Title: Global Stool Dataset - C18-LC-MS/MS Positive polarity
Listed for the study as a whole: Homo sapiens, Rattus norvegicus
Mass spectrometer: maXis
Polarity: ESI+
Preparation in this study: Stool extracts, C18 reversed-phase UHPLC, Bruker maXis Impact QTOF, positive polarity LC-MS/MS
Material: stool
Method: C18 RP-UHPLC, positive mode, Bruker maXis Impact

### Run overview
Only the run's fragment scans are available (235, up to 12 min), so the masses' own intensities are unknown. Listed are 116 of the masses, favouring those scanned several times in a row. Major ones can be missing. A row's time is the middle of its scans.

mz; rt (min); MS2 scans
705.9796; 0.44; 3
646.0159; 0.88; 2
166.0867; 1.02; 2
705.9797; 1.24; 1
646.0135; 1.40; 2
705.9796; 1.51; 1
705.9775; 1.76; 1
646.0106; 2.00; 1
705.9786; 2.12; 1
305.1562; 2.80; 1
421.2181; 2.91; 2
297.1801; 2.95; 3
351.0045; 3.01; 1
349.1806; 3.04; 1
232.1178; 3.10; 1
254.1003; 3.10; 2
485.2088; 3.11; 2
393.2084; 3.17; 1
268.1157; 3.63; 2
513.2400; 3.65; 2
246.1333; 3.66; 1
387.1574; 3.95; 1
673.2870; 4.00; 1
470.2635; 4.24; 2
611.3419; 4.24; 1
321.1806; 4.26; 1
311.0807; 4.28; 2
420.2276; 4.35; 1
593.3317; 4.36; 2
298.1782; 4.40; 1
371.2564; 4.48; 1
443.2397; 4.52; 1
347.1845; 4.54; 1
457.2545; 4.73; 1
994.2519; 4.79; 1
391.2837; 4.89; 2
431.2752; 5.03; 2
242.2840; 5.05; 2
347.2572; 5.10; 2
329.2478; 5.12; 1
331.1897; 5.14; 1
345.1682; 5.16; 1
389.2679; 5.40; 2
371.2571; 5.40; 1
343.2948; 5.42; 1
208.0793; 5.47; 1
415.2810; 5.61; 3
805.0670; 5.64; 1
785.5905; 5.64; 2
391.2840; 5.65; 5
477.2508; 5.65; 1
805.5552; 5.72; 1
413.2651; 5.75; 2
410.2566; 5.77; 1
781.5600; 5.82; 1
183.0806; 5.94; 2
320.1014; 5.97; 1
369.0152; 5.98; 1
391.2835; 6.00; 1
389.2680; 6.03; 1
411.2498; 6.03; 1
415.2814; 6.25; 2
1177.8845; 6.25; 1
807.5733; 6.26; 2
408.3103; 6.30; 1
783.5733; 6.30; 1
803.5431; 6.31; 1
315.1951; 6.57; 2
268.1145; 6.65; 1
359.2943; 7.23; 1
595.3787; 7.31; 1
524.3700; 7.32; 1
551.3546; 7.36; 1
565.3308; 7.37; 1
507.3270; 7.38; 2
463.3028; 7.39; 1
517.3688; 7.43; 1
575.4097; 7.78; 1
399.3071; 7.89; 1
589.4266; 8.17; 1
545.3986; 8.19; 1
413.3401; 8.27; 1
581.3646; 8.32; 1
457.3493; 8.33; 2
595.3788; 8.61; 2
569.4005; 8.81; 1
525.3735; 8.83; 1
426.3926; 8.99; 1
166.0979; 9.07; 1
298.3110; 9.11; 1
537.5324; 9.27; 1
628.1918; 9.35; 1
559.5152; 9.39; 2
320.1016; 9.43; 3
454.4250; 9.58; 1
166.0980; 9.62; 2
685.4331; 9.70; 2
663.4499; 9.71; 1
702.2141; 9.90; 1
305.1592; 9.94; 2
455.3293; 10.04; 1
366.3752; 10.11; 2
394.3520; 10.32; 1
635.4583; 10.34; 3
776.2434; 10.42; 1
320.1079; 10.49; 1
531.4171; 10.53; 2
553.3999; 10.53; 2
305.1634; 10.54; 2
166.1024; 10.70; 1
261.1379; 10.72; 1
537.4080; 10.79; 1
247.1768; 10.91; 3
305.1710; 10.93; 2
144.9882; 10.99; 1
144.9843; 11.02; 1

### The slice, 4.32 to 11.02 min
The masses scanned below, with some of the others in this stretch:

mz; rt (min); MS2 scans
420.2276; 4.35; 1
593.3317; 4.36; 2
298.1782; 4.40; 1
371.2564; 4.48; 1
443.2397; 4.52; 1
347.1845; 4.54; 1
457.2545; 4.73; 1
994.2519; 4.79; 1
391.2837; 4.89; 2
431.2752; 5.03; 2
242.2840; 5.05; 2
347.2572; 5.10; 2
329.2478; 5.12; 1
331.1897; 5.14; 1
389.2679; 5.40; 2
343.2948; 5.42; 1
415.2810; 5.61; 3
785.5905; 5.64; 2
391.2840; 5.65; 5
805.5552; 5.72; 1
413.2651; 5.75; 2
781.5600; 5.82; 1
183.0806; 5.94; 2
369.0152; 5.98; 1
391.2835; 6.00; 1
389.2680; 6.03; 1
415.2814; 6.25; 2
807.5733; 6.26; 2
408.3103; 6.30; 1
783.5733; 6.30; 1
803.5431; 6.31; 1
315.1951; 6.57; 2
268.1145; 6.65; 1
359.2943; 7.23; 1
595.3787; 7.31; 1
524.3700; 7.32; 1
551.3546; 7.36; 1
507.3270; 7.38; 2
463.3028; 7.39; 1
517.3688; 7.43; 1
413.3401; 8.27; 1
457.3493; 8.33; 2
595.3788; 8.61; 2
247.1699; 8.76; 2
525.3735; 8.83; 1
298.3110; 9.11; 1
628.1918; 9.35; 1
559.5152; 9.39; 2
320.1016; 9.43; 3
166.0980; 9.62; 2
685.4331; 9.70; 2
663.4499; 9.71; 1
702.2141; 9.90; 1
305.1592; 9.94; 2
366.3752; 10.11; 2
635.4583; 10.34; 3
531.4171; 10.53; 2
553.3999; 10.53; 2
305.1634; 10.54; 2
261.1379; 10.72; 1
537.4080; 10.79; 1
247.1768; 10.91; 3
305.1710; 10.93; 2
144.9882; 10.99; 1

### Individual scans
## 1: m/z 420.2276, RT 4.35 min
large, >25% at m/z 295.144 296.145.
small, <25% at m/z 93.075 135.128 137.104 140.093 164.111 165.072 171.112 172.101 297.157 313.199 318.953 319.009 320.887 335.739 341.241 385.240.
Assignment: Ion formula probably C25H30N3O3+. Estimated probability 0.54.
Fragment ions: 171.112 C8H15N2O2+; 295.144 C18H19N2O2+; 297.157 C18H21N2O2+

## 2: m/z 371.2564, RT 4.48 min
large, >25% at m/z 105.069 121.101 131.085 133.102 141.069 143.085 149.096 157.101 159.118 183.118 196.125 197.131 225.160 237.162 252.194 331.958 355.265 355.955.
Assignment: Ion formula probably C24H35O3+. Estimated probability 0.86.
Fragment ions: 105.069 C8H9+; 121.101 C9H13+; 131.085 C10H11+; 133.102 C10H13+; 141.069 C11H9+; 143.085 C11H11+; 149.096 C10H13O+; 157.101 C12H13+; 197.131 C15H17+; 237.162 C18H21+

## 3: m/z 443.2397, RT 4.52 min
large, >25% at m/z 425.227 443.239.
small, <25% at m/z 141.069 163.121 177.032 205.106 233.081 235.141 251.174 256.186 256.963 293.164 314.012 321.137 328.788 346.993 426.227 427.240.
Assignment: Ion formula probably C24H36NaO6+.

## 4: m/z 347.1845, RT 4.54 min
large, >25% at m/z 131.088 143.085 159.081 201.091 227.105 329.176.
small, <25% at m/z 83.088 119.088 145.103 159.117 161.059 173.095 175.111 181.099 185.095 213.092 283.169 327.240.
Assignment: Ion C20H27O5+, likely [M+H]+ of C20H26O5; structure open.

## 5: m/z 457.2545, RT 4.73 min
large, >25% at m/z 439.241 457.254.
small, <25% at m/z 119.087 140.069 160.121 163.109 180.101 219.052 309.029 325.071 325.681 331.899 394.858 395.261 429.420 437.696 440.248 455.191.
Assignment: Ion formula probably C25H38NaO6+. A better scan would help confirm this.

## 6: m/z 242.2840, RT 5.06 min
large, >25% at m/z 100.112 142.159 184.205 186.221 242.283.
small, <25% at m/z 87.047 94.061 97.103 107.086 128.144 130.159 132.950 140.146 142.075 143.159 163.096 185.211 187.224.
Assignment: Best structure, with high confidence: Tetrabutylammonium, CCCC[N+](CCCC)(CCCC)CCCC (C16H36N, [M]+). Estimated probability 0.92. Class: Organonitrogen compounds.
Ranked candidates for C16H36N [M]+: Tetrabutylammonium, CCCC[N+](CCCC)(CCCC)CCCC 92%; something else 8%
Fragment ions: 100.112 C6H14N+; 128.144 C8H18N+; 130.159 C8H20N+; 142.159 C9H20N+; 184.205 C12H26N+ (C4H10 lost); 186.221 C12H28N+ (C4H8 lost); 242.283 C16H36N+ (precursor)

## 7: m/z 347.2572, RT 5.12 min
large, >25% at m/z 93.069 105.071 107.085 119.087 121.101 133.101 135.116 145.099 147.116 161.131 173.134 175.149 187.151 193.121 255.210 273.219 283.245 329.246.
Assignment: Ion formula C22H35O3+; adduct and structure open. Estimated probability 1.00. Class: Steroids and steroid derivatives.
Ranked candidates: CC1C(=O)OC2CC3C4CCC5CC(O)CCC5(C)C4CCC3(C)C21 as [M+H]+ 13%; Dinordeoxycholic acid, CC(C(=O)O)C1CCC2C3CCC4CC(O)CCC4(C)C3CC(O)C12C as [M+H-H2O]+ 6%; Bis-nor-chenodeoxycholic-acid, CC(C(=O)O)C1CCC2C3C(O)CC4CC(O)CCC4(C)C3CCC12C as [M+H-H2O]+ 4%; something else 77%
Fragment ions: 93.069 C7H9+; 105.071 C8H9+; 107.085 C8H11+; 121.101 C9H13+; 133.101 C10H13+; 135.116 C10H15+; 147.116 C11H15+; 161.131 C12H17+; 175.149 C13H19+; 193.121 C12H17O2+; 255.210 C19H27+ (C3H8O3 lost); 273.219 C19H29O+ (C3H6O2 lost); 329.246 C22H33O2+ (H2O lost)

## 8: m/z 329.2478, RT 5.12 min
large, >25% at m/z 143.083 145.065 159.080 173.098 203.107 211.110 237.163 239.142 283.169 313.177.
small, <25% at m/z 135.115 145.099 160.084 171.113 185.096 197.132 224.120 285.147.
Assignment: Ion formula probably C22H33O2+. Some main peaks are unassigned, so the spectrum may be mixed.

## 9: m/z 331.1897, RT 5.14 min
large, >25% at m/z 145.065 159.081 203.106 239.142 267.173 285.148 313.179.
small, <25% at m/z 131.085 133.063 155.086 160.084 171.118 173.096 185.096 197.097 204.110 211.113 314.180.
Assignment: Ion formula C20H27O4+; adduct and structure open. Estimated probability 1.00. Class: Prenol lipids.
Fragment ions: 131.085 C10H11+; 133.063 C9H9O+; 145.065 C10H9O+; 155.086 C12H11+; 159.081 C11H11O+; 171.118 C13H15+; 173.096 C12H13O+; 185.096 C13H13O+; 197.097 C14H13O+; 203.106 C13H15O2+; 211.113 C15H15O+; 239.142 C17H19O+ (C3H8O3 lost); 267.173 C19H23O+ (CH2O2 + H2O lost); 285.148 C18H21O3+ (C2H6O lost); 313.179 C20H25O3+ (H2O lost)

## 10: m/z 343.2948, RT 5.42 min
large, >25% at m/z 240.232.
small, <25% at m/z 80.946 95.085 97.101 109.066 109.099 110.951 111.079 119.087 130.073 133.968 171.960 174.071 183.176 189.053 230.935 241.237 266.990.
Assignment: Ion formula C19H39N2O3+; adduct and structure open. Estimated probability 0.93.
Fragment ions: 95.085 C7H11+; 97.101 C7H13+; 111.079 C7H11O+; 240.232 C15H30NO+

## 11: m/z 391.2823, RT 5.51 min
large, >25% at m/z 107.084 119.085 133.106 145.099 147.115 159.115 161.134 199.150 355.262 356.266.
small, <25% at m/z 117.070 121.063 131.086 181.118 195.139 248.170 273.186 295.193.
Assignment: Ion formula C24H39O4+; adduct and structure open. A better scan would help confirm this. Some main peaks are unassigned, so the spectrum may be mixed.

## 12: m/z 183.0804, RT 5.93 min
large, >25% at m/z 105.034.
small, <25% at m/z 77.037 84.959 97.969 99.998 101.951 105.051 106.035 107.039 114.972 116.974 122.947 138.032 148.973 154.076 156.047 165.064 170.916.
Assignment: Ion C13H11O+, likely [M+H]+ of C13H10O; structure open. Estimated probability 0.90.
Ranked candidates for C13H10O [M+H]+: Benzophenone, O=C(c1ccccc1)c1ccccc1 38%; Atractylodin, CC=CC#CC#CC=Cc1ccco1 7%; 2-(3-phenylpropa-1,2-dienyl)furan, C(=Cc1ccccc1)=Cc1ccco1 4%; something else 51%
Fragment ions: 77.037 C6H5+; 105.034 C7H5O+ (C6H6 lost)

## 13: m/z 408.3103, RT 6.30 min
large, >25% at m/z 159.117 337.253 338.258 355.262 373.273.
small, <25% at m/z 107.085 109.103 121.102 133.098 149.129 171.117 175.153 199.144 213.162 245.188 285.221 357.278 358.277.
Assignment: [M+NH4]+ of C24H38O4; a weak lead is 7alpha-hydroxy-3-oxo-5beta-cholan-24-oate, CC(CCC(=O)O)C1CCC2C3C(O)CC4CC(=O)CCC4(C)C3CCC12C or something close to it. Estimated probability 0.65. Class: Steroids and steroid derivatives.
Ranked candidates for C24H38O4 [M+NH4]+: 7alpha-hydroxy-3-oxo-5beta-cholan-24-oate, CC(CCC(=O)O)C1CCC2C3C(O)CC4CC(=O)CCC4(C)C3CCC12C 39%; 12alpha-hydroxy-3-oxo-5beta-cholan-24-oate, CC(CCC(=O)O)C1CCC2C3CCC4CC(=O)CCC4(C)C3CC(O)C12C 24%; 3beta-Hydroxy-11-oxo-5beta-cholan-24-oic Acid, CC(CCC(=O)O)C1CCC2C3CCC4CC(O)CCC4(C)C3C(=O)CC12C 6%; CC(CCC(=O)O)C1CCC2C3CC(=O)C4CC(O)CCC4(C)C3CCC12C 5%; something else 26%
Fragment ions: 107.085 C8H11+; 121.102 C9H13+; 159.117 C12H15+; 171.117 C13H15+; 213.162 C16H21+; 245.188 C17H25O+; 337.253 C24H33O+; 355.262 C24H35O2+ (2 H2O + NH3 lost); 373.273 C24H37O3+ (H2O + NH3 lost)

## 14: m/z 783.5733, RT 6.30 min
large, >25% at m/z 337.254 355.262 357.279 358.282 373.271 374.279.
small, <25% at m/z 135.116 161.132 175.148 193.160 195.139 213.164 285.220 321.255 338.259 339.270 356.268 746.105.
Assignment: Ion formula probably C48H79O8+. Estimated probability 0.74.
Fragment ions: 135.116 C10H15+; 161.132 C12H17+; 175.148 C13H19+; 193.160 C13H21O+; 213.164 C16H21+; 285.220 C20H29O+; 321.255 C24H33+; 337.254 C24H33O+; 339.270 C24H35O+; 355.262 C24H35O2+; 357.279 C24H37O2+; 373.271 C24H37O3+

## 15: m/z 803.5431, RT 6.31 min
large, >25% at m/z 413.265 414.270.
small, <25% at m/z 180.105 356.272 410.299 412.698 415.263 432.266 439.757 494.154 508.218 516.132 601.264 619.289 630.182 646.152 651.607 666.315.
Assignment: Comes out with scan 13, and together they fit one molecule, C24H38O4, as [M+NH4]+ there and [2M+Na]+ here. That would make the ion C48H76NaO8+.

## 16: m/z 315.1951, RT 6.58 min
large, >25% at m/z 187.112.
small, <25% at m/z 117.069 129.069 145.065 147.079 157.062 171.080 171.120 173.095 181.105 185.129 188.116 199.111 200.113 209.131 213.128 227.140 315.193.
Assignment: Level 3: C20H26O3 | [M+H]+ | 1,4a-dimethyl-9-oxo-7-propan-2-yl-3,4,10,10a-tetrahydro-2H-phenanthrene-1-carboxylic acid or isomer | CC(C)c1ccc2c(c1)C(=O)CC1C(C)(C(=O)O)CCCC21C.
Fragment ions: 117.069 C9H9+; 129.069 C10H9+; 145.065 C10H9O+; 147.079 C10H11O+; 171.080 C12H11O+; 173.095 C12H13O+; 187.112 C13H15O+; 199.111 C14H15O+; 209.131 C16H17+; 213.128 C15H17O+; 315.193 C20H27O3+ (precursor)

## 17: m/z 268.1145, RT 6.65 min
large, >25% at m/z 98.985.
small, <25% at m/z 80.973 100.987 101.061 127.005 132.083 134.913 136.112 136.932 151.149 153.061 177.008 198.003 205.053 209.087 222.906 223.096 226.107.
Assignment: Low-mass fragments fit 136.112 C9H14N+, 101.061 C5H9O2+.

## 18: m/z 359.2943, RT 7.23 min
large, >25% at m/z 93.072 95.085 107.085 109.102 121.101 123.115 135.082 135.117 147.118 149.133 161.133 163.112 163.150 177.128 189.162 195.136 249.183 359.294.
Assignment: Ion formula C24H39O2+; adduct and structure open. Estimated probability 1.00. Class: Steroids and steroid derivatives.
Fragment ions: 95.085 C7H11+; 107.085 C8H11+; 121.101 C9H13+; 123.115 C9H15+; 135.117 C10H15+; 147.118 C11H15+; 149.133 C11H17+; 161.133 C12H17+; 163.112 C11H15O+; 177.128 C12H17O+; 189.162 C14H21+; 195.136 C12H19O2+; 249.183 C16H25O2+; 359.294 C24H39O2+ (precursor)

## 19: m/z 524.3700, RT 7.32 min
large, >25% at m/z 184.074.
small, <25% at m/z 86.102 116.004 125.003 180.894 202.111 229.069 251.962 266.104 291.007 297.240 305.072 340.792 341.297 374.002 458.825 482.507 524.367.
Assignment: Ion formula probably C26H55NO7P+.

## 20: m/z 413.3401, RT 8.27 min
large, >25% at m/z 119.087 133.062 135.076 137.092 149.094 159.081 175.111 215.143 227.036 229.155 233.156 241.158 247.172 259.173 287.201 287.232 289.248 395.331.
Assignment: Mass differences fit H2O to 395.331.

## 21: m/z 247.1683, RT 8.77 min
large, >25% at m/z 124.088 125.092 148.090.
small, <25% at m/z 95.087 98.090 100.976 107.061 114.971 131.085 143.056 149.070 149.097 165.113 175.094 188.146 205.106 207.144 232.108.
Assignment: Ion formula probably C16H23O2+. Estimated probability 0.78.
Fragment ions: 131.085 C10H11+; 149.097 C10H13O+ (C6H10O lost)

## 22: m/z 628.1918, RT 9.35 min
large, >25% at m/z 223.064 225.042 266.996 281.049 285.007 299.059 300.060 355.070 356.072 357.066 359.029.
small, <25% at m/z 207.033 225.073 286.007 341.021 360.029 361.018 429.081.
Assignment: The ion is best explained as C27H34NO16+.
Fragment ions: 225.073 C11H13O5+; 266.996 C7H7O11+; 281.049 C9H13O10+; 285.007 C7H9O12+; 299.059 C9H15O11+; 357.066 C11H17O13+; 361.018 C16H9O10+

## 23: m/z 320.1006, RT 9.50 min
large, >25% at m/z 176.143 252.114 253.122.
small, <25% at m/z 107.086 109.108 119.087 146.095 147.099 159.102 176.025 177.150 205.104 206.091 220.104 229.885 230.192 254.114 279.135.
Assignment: Low-mass fragments fit 107.086 C8H11+.

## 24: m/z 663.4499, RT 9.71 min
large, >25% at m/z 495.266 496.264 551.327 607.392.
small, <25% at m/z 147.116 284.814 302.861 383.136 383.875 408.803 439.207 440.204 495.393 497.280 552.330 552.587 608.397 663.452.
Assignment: Ion C42H64O4P+, likely [M+H]+ of C42H63O4P; structure open. Estimated probability 0.79. Class: Organic phosphoric acids and derivatives.
Ranked candidates for C42H63O4P [M+H]+: Tris(2,4-di-tert-butylphenyl)phosphate, CC(C)(C)c1ccc(OP(=O)(Oc2ccc(C(C)(C)C)cc2C(C)(C)C)Oc2ccc(C(C)(C)C)cc2C(C)(C)C)c(C(C)(C)C)c1 37%; tris(2,6-ditert-butylphenyl) phosphate, CC(C)(C)c1cccc(C(C)(C)C)c1OP(=O)(Oc1c(C(C)(C)C)cccc1C(C)(C)C)Oc1c(C(C)(C)C)cccc1C(C)(C)C 9%; tris(2,3-ditert-butylphenyl) phosphate, CC(C)(C)c1cccc(OP(=O)(Oc2cccc(C(C)(C)C)c2C(C)(C)C)Oc2cccc(C(C)(C)C)c2C(C)(C)C)c1C(C)(C)C 4%; tris(2,5-ditert-butylphenyl) phosphate, CC(C)(C)c1ccc(C(C)(C)C)c(OP(=O)(Oc2cc(C(C)(C)C)ccc2C(C)(C)C)Oc2cc(C(C)(C)C)ccc2C(C)(C)C)c1 4%; something else 46%
Fragment ions: 147.116 C11H15+; 495.266 C30H40O4P+; 495.393 C30H56O3P+; 497.280 C30H42O4P+; 551.327 C34H48O4P+; 607.392 C38H56O4P+ (C4H8 lost); 663.452 C42H64O4P+ (precursor)

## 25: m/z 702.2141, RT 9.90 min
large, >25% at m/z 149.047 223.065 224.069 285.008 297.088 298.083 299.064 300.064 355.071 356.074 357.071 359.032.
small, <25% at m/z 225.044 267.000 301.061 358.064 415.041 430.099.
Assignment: Reads as siloxane background ion. Estimated probability 0.95.

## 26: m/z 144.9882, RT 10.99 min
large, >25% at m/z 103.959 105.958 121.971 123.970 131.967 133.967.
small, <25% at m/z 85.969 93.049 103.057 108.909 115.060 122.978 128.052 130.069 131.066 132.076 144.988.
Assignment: Reads as inorganic or metal-containing ion. Estimated probability 0.80.

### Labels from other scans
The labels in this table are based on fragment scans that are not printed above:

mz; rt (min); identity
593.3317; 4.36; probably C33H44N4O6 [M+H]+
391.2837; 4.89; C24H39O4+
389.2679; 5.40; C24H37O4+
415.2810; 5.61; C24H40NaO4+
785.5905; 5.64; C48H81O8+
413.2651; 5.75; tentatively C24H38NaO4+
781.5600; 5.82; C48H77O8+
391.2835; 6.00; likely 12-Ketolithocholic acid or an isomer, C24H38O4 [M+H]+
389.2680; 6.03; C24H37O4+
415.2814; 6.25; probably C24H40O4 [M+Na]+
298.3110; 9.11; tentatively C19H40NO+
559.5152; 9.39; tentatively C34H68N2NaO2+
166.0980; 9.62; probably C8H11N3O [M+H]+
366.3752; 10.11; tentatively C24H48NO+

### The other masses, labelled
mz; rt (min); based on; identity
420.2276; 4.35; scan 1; tentatively C25H30N3O3+
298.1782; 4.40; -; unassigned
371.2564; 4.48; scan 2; tentatively C24H35O3+
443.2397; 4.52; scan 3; tentatively C24H36NaO6+
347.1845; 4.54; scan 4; probably C20H26O5 [M+H]+
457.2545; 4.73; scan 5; tentatively C25H38NaO6+
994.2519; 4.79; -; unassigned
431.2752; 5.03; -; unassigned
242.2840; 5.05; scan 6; Tetrabutylammonium, C16H36N [M]+, usually a lab contaminant
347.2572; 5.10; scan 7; C22H35O3+
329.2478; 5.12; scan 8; tentatively C22H33O2+ (the spectrum may be mixed)
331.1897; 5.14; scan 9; C20H27O4+
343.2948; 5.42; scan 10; C19H39N2O3+
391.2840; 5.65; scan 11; probably C24H39O4+ (the spectrum may be mixed)
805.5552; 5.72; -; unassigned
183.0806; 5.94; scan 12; probably C13H10O [M+H]+
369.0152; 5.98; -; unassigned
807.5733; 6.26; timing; probably [2M+Na]+ of the molecule that gives 415.2814 (C24H40O4)
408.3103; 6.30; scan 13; tentatively 7alpha-hydroxy-3-oxo-5beta-cholan-24-oate or an isomer, C24H38O4 [M+NH4]+
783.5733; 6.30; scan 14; tentatively C48H79O8+
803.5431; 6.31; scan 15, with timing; probably [2M+Na]+ of the molecule that gives 408.3103 (tentatively 7alpha-hydroxy-3-oxo-5beta-cholan-24-oate or an isomer)
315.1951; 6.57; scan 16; tentatively 1,4a-dimethyl-9-oxo-7-propan-2-yl-3,4,10,10a-tetrahydro-2H-phenanthrene-1-carboxylic acid or an isomer, C20H26O3 [M+H]+
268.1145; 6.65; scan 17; unassigned
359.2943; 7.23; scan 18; C24H39O2+
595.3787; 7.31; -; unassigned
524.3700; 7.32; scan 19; tentatively C26H55NO7P+
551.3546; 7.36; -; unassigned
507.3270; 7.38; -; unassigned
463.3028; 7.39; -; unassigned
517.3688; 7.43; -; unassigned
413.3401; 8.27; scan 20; unassigned
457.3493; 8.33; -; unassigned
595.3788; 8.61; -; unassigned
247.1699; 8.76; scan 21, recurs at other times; tentatively C16H23O2+ (perhaps background, or a peak's tail)
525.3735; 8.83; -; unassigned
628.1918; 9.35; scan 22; C27H34NO16+
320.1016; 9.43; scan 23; unassigned
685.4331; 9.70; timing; probably [M+Na]+ of the molecule that gives 663.4499 (C42H63O4P)
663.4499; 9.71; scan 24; probably C42H63O4P [M+H]+
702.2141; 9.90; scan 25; probably a siloxane background ion
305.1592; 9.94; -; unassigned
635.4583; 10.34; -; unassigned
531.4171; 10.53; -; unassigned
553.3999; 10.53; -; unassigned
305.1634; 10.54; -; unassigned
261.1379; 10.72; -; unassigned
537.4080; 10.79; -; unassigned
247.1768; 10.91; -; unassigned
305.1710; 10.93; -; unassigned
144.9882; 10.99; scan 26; probably an inorganic or metal-containing ion

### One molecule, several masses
- At 6.25 min, 2 masses probably come from one molecule, C24H40O4: 415.2814 [M+Na]+ and 807.5733 [2M+Na]+.
- At 6.30 min, 2 masses probably come from one molecule, tentatively 7alpha-hydroxy-3-oxo-5beta-cholan-24-oate or an isomer (C24H38O4): 408.3103 [M+NH4]+ and 803.5431 [2M+Na]+.
- At 9.71 min, 2 masses probably come from one molecule, C42H63O4P: 663.4499 [M+H]+ and 685.4331 [M+Na]+.